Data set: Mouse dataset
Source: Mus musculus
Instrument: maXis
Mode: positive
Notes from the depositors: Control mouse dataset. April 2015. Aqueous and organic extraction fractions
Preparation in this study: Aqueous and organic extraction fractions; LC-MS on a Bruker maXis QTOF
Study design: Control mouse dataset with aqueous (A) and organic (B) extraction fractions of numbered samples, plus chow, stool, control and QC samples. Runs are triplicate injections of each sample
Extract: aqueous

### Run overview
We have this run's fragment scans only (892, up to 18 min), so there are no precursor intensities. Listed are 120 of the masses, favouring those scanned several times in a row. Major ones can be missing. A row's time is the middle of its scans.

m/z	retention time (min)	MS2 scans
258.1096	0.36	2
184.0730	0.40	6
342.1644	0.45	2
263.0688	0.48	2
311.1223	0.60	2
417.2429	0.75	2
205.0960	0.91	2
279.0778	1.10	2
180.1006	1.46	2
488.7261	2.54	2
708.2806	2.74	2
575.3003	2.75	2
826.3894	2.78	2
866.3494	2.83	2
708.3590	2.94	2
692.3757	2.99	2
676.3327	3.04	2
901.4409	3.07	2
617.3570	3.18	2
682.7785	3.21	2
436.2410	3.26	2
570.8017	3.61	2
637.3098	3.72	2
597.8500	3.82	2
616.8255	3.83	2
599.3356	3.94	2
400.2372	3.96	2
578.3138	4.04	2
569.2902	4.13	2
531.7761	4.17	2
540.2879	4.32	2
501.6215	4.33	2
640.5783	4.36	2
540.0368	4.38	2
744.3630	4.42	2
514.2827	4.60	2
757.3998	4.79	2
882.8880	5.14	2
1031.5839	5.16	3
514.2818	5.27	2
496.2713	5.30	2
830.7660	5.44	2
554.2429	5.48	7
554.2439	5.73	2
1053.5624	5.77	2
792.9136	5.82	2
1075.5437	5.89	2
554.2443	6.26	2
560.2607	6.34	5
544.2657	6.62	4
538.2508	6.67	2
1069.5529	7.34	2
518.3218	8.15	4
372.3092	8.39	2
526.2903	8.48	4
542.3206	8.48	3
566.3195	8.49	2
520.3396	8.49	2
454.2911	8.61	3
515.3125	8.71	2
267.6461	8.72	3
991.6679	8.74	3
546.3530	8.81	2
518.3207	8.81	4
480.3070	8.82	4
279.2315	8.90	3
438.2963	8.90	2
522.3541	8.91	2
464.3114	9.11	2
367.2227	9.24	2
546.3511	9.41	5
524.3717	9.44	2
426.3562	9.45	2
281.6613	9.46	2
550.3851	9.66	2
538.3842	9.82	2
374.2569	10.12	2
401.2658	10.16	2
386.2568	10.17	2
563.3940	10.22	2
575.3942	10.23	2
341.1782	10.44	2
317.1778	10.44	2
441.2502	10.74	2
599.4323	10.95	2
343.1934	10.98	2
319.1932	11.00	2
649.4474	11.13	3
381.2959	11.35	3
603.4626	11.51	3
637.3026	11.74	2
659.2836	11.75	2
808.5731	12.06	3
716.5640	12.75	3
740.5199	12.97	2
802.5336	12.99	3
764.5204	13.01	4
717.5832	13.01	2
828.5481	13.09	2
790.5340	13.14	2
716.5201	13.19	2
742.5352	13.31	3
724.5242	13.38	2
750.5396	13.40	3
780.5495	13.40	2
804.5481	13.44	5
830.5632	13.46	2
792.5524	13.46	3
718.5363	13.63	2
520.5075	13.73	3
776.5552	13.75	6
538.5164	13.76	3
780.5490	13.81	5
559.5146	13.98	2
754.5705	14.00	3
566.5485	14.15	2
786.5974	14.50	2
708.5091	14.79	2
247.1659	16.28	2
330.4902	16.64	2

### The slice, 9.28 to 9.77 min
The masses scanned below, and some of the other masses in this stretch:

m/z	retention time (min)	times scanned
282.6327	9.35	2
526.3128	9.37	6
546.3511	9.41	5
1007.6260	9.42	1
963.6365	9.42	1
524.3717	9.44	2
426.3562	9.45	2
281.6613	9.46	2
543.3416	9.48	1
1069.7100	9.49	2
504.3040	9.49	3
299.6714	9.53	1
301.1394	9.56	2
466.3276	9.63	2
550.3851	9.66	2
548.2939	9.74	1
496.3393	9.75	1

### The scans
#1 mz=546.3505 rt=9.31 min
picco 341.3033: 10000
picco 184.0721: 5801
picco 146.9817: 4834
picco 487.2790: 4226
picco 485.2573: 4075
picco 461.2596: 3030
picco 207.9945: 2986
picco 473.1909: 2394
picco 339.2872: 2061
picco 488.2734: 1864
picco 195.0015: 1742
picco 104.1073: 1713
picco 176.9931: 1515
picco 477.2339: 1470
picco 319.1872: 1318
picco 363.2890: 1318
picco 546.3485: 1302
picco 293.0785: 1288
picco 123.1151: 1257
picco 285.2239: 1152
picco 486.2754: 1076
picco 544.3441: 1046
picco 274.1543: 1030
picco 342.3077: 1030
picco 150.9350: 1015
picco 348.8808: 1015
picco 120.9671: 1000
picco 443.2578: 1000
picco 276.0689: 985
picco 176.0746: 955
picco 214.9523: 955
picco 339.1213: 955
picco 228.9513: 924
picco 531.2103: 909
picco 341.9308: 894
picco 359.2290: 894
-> Tentatively the lipid LPC 18:0 or its isomer PC O-18:0 (C26H54NO7P, [M+Na]+).
Peak formulas, by exact mass:
104.1073 C5H14NO+
146.9817 C2H5NaO4P+
195.0015 C3H9NaO6P+
341.3033 C21H41O3+
363.2890 C23H39O3+
461.2596 C21H43NaO7P+ (C5H11N lost)
487.2790 C23H45NaO7P+ (C3H9N lost)
488.2734 C22H44NNaO7P+ (C4H10 lost)

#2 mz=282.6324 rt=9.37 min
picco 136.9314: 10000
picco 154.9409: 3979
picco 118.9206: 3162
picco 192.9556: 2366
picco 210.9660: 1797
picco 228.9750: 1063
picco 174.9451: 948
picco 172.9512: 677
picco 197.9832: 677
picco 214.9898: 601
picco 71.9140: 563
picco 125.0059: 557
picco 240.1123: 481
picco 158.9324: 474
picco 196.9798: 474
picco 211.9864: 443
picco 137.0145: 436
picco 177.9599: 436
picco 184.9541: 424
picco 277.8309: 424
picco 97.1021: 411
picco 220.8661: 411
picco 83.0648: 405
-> Likely inorganic or metal-containing ion.

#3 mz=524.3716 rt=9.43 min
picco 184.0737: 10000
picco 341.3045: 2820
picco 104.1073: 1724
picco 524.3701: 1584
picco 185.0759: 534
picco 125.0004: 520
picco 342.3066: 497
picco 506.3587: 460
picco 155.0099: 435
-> Elutes with scan 1, and the two masses fit one molecule, C26H54NO7P, as [M+Na]+ there and [M+H]+ here. lysophosphatidylcholine; LPC 18:0; C26H54NO7P; [M+H]+. The spectrum gives chain length, not branching or attachment site.
Peak formulas, by exact mass:
104.1073 C5H14NO+
125.0004 C2H6O4P+
155.0099 C3H8O5P+
184.0737 C5H15NO4P+
341.3045 C21H41O3+
506.3587 C26H53NO6P+ (H2O lost)
524.3701 precursor

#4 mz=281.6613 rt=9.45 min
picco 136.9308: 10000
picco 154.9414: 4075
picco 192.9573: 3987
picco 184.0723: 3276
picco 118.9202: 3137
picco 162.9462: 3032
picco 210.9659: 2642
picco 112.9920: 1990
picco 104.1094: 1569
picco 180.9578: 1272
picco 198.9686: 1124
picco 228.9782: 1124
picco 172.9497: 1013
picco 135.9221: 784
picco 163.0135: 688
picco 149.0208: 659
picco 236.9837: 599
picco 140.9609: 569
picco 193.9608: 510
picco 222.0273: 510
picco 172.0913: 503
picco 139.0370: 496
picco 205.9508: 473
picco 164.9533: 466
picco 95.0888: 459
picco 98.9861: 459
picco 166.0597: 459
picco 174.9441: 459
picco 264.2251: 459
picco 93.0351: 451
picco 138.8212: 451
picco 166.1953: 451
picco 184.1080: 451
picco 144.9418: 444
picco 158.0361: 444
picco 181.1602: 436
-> Likely inorganic or metal-containing ion.

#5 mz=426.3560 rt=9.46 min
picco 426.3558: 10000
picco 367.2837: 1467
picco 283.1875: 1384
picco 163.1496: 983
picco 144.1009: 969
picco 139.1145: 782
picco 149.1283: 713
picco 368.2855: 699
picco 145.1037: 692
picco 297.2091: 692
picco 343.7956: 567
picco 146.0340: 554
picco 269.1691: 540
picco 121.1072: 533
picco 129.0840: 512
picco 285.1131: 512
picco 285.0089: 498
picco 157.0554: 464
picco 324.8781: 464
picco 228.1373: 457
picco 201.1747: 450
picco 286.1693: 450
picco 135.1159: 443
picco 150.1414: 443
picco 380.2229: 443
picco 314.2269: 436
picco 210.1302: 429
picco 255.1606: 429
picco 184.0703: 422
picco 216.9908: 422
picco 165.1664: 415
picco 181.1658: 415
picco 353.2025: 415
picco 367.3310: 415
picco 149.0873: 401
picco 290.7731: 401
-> Ion formula probably C25H48NO4+.

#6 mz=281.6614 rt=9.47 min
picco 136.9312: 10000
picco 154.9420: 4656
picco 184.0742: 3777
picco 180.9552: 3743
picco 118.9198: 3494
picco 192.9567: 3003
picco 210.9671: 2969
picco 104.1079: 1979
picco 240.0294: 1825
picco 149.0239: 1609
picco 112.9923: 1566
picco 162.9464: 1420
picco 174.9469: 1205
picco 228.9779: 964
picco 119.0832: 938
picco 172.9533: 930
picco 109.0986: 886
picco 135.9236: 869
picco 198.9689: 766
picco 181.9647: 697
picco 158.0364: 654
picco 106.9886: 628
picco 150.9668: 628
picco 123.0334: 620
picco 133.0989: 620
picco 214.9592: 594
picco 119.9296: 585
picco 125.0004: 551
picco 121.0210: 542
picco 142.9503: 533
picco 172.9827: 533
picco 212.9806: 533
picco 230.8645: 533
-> Likely inorganic or metal-containing ion.

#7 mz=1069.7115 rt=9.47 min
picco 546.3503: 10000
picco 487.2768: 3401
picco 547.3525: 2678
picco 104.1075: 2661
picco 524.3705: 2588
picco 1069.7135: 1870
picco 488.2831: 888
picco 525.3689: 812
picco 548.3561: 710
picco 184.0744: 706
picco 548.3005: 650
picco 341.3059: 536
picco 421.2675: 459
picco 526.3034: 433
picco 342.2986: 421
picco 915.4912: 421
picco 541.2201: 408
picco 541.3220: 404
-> Elutes with scan 3, and together they fit one molecule, C26H54NO7P, as [M+H]+ there and [2M+Na]+ here. So this ion is probably C52H108N2NaO14P2+.

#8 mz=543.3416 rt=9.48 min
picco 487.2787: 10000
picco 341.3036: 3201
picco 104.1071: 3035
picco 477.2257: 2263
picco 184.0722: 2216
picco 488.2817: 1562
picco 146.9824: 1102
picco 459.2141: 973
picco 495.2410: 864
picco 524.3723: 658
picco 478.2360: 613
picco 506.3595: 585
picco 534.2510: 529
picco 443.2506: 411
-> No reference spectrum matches. Candidate ion formulas, none certain: C31H47N2O6+ 0.13. Mass differences fit C4H8 to 487.2787. Small ions: 104.1071 C5H14NO+.

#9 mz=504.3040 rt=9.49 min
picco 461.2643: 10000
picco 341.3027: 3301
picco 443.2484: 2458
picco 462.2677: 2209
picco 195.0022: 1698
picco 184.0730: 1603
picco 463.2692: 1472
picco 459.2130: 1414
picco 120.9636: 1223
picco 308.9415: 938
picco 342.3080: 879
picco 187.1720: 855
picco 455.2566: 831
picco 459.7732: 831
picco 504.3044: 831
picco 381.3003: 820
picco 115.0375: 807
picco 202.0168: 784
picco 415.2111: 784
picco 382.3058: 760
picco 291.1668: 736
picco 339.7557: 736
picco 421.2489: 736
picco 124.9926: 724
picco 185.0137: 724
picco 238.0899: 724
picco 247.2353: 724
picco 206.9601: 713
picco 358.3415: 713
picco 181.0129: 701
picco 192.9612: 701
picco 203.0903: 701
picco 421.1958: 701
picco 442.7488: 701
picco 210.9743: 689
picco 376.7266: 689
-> Tentatively the lipid LPE 18:0 (C23H48NO7P, [M+Na]+).
Peak formulas, by exact mass:
195.0022 C3H9NaO6P+
341.3027 C21H41O3+
382.3058 C19H45NO4P+
461.2643 C21H43NaO7P+ (C2H5N lost)
504.3044 precursor

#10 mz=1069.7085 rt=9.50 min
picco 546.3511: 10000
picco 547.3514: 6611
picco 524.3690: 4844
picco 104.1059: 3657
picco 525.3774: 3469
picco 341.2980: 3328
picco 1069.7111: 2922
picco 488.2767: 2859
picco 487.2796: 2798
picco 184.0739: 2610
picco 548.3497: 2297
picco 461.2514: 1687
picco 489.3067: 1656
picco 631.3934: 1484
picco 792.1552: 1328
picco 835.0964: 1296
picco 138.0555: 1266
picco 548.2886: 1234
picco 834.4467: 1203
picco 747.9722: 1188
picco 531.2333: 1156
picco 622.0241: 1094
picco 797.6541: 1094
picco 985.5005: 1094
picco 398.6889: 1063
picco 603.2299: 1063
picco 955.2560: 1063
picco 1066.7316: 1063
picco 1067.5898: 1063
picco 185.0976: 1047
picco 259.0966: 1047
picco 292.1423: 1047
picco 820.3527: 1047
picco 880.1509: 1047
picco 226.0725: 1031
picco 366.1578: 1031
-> Comes out with scan 3, and the two masses fit one molecule, C26H54NO7P, as [M+H]+ there and [2M+Na]+ here. So this ion is probably C52H108N2NaO14P2+.

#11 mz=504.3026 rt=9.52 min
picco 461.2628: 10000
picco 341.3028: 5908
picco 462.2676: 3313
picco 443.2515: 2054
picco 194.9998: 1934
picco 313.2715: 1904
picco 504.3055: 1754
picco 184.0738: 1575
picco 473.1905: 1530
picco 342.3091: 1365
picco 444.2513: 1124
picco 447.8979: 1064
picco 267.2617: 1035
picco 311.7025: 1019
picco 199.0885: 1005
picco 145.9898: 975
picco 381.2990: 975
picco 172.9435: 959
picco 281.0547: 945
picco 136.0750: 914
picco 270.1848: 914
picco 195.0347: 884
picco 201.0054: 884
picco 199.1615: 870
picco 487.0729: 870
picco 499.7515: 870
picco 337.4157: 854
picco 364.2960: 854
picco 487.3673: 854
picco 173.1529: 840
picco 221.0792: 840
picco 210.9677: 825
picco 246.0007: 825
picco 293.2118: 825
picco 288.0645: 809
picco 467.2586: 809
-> Tentatively the lipid LPE 18:0 (C23H48NO7P, [M+Na]+).
Peak formulas, by exact mass:
136.0750 C8H10NO+
173.1529 C10H21O2+
221.0792 C12H13O4+
270.1848 C18H24NO+
313.2715 C19H37O3+
341.3028 C21H41O3+
364.2960 C19H43NO3P+
443.2515 C21H41NaO6P+ (C2H7NO lost)
461.2628 C21H43NaO7P+ (C2H5N lost)
504.3055 precursor

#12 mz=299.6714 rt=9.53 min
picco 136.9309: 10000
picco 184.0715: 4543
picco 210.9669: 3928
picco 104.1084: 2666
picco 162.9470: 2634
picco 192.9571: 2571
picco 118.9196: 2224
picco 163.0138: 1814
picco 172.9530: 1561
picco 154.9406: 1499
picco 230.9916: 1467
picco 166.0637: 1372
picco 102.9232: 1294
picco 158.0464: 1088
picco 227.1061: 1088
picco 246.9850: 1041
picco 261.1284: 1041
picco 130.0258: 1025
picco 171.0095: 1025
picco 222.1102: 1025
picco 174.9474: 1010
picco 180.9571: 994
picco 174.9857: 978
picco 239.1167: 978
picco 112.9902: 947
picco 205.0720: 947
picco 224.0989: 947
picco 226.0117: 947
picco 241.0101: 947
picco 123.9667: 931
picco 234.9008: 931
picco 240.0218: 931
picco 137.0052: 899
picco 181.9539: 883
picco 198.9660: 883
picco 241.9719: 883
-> Likely inorganic or metal-containing ion.

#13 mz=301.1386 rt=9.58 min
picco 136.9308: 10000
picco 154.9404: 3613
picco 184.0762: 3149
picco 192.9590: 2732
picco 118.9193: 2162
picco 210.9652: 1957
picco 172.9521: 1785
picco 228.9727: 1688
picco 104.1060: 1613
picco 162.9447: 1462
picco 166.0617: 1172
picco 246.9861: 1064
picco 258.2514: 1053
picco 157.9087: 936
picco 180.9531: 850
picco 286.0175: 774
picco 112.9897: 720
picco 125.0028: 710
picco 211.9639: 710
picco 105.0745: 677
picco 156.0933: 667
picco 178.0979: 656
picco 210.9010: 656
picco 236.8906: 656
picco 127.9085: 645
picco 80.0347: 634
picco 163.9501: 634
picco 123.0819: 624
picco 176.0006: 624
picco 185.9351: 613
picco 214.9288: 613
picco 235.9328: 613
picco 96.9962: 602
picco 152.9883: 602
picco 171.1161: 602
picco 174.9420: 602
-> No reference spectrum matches. Formula: undetermined. Small ions: 171.1161 C13H15+, 104.1060 C5H14NO+.

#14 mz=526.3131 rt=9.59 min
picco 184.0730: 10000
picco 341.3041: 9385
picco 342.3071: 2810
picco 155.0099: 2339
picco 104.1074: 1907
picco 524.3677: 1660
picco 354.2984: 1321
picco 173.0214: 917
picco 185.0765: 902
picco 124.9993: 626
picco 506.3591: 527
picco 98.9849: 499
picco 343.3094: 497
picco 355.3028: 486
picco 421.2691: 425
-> Tentatively the lipid LPS 18:0 (C24H48NO9P, [M+H]+).
Peak formulas, by exact mass:
104.1074 C5H14NO+
124.9993 C2H6O4P+
155.0099 C3H8O5P+
173.0214 C3H10O6P+
184.0730 C5H15NO4P+
341.3041 C21H41O3+
354.2984 C21H40NO3+
421.2691 C21H42O6P+

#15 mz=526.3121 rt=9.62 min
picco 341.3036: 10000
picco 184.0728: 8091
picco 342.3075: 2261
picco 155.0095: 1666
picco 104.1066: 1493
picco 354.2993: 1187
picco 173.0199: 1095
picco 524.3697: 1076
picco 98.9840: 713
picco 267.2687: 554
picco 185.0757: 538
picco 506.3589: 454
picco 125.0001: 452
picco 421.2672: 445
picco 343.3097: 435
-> Tentatively the lipid LPS 18:0 (C24H48NO9P, [M+H]+).
Peak formulas, by exact mass:
98.9840 H4O4P+
104.1066 C5H14NO+
125.0001 C2H6O4P+
155.0095 C3H8O5P+
173.0199 C3H10O6P+
184.0728 C5H15NO4P+
267.2687 C18H35O+
341.3036 C21H41O3+
354.2993 C21H40NO3+

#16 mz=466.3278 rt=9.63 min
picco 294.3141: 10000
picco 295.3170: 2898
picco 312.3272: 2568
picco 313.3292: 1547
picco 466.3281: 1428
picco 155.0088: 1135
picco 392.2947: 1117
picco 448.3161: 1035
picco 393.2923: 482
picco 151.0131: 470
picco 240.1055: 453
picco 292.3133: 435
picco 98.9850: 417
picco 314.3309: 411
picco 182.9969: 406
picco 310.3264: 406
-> Tentatively the lipid LPE O-18:1 (C23H48NO6P, [M+H]+). This scan alone may not settle the call.
Peak formulas, by exact mass:
294.3141 C20H40N+
448.3161 C23H47NO5P+ (H2O lost)
466.3281 precursor

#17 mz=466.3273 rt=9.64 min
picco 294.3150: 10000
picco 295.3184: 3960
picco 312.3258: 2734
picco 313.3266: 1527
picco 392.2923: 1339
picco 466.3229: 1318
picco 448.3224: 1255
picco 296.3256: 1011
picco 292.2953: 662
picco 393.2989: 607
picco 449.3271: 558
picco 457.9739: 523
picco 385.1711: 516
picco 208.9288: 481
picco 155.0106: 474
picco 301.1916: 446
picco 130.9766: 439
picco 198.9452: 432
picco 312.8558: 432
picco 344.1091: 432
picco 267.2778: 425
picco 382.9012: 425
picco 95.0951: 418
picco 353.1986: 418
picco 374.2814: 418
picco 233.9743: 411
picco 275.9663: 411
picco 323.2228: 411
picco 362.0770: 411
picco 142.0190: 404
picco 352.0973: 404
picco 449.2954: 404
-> Tentatively the lipid LPE O-18:1 (C23H48NO6P, [M+H]+). This scan alone may not settle the call.
Peak formulas, by exact mass:
155.0106 C3H8O5P+
294.3150 C20H40N+
312.3258 C20H42NO+
374.2814 C20H41NO3P+ (C3H8O3 lost)
392.2923 C20H43NO4P+ (C3H6O2 lost)
466.3229 precursor

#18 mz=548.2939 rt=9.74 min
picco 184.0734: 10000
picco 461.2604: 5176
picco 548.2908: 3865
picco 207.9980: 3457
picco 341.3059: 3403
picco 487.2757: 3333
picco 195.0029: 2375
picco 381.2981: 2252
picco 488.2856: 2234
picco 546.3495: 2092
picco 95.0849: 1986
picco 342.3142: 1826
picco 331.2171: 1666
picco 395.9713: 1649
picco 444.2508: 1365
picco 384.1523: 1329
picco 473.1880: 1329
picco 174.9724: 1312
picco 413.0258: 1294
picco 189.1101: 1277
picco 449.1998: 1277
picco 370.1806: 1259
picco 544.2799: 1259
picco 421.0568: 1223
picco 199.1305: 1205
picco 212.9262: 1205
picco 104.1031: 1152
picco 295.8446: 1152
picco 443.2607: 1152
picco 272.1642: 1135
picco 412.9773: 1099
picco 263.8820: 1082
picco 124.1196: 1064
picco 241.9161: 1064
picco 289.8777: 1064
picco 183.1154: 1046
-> Ion formula probably C24H48NNaO9P+. Class: Glycerophospholipids.
Peak formulas, by exact mass:
95.0849 C7H11+
183.1154 C14H15+
195.0029 C3H9NaO6P+
199.1305 C9H20NaO3+
207.9980 C3H8NNaO6P+
272.1642 C17H22NO2+
341.3059 C21H41O3+
342.3142 C22H41NNa+
444.2508 C22H39NO6P+
487.2757 C23H45NaO7P+ (CH3NO2 lost)
548.2908 precursor

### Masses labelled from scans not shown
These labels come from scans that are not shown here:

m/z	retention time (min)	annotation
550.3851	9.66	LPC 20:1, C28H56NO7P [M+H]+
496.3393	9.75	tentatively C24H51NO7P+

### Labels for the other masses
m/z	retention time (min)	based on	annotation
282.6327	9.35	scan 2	probably an inorganic or metal-containing ion
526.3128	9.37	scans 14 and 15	tentatively LPS 18:0, C24H48NO9P [M+H]+
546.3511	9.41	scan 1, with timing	probably [M+Na]+ of the molecule that gives 524.3717 (LPC 18:0)
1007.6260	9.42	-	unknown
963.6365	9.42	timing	probably [2M+H]+ of the molecule that gives 504.3040 (tentatively LPE 18:0)
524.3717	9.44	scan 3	LPC 18:0, C26H54NO7P [M+H]+
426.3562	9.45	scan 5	tentatively C25H48NO4+
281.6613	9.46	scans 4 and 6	probably an inorganic or metal-containing ion
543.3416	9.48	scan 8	unknown
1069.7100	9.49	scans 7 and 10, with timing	probably [2M+Na]+ of the molecule that gives 524.3717 (LPC 18:0)
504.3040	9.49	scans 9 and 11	tentatively LPE 18:0, C23H48NO7P [M+Na]+
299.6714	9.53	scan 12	probably an inorganic or metal-containing ion
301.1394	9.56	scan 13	unknown
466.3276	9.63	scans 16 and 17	tentatively LPE O-18:1, C23H48NO6P [M+H]+
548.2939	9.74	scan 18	tentatively C24H48NNaO9P+

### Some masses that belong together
- At 9.44 min, 3 masses probably come from one molecule, LPC 18:0 (C26H54NO7P): 524.3717 [M+H]+, 546.3511 [M+Na]+ and 1069.7100 [2M+Na]+.
- At 9.49 min, 2 masses probably come from one molecule, tentatively LPE 18:0 (C23H48NO7P): 504.3040 [M+Na]+ and 963.6365 [2M+H]+.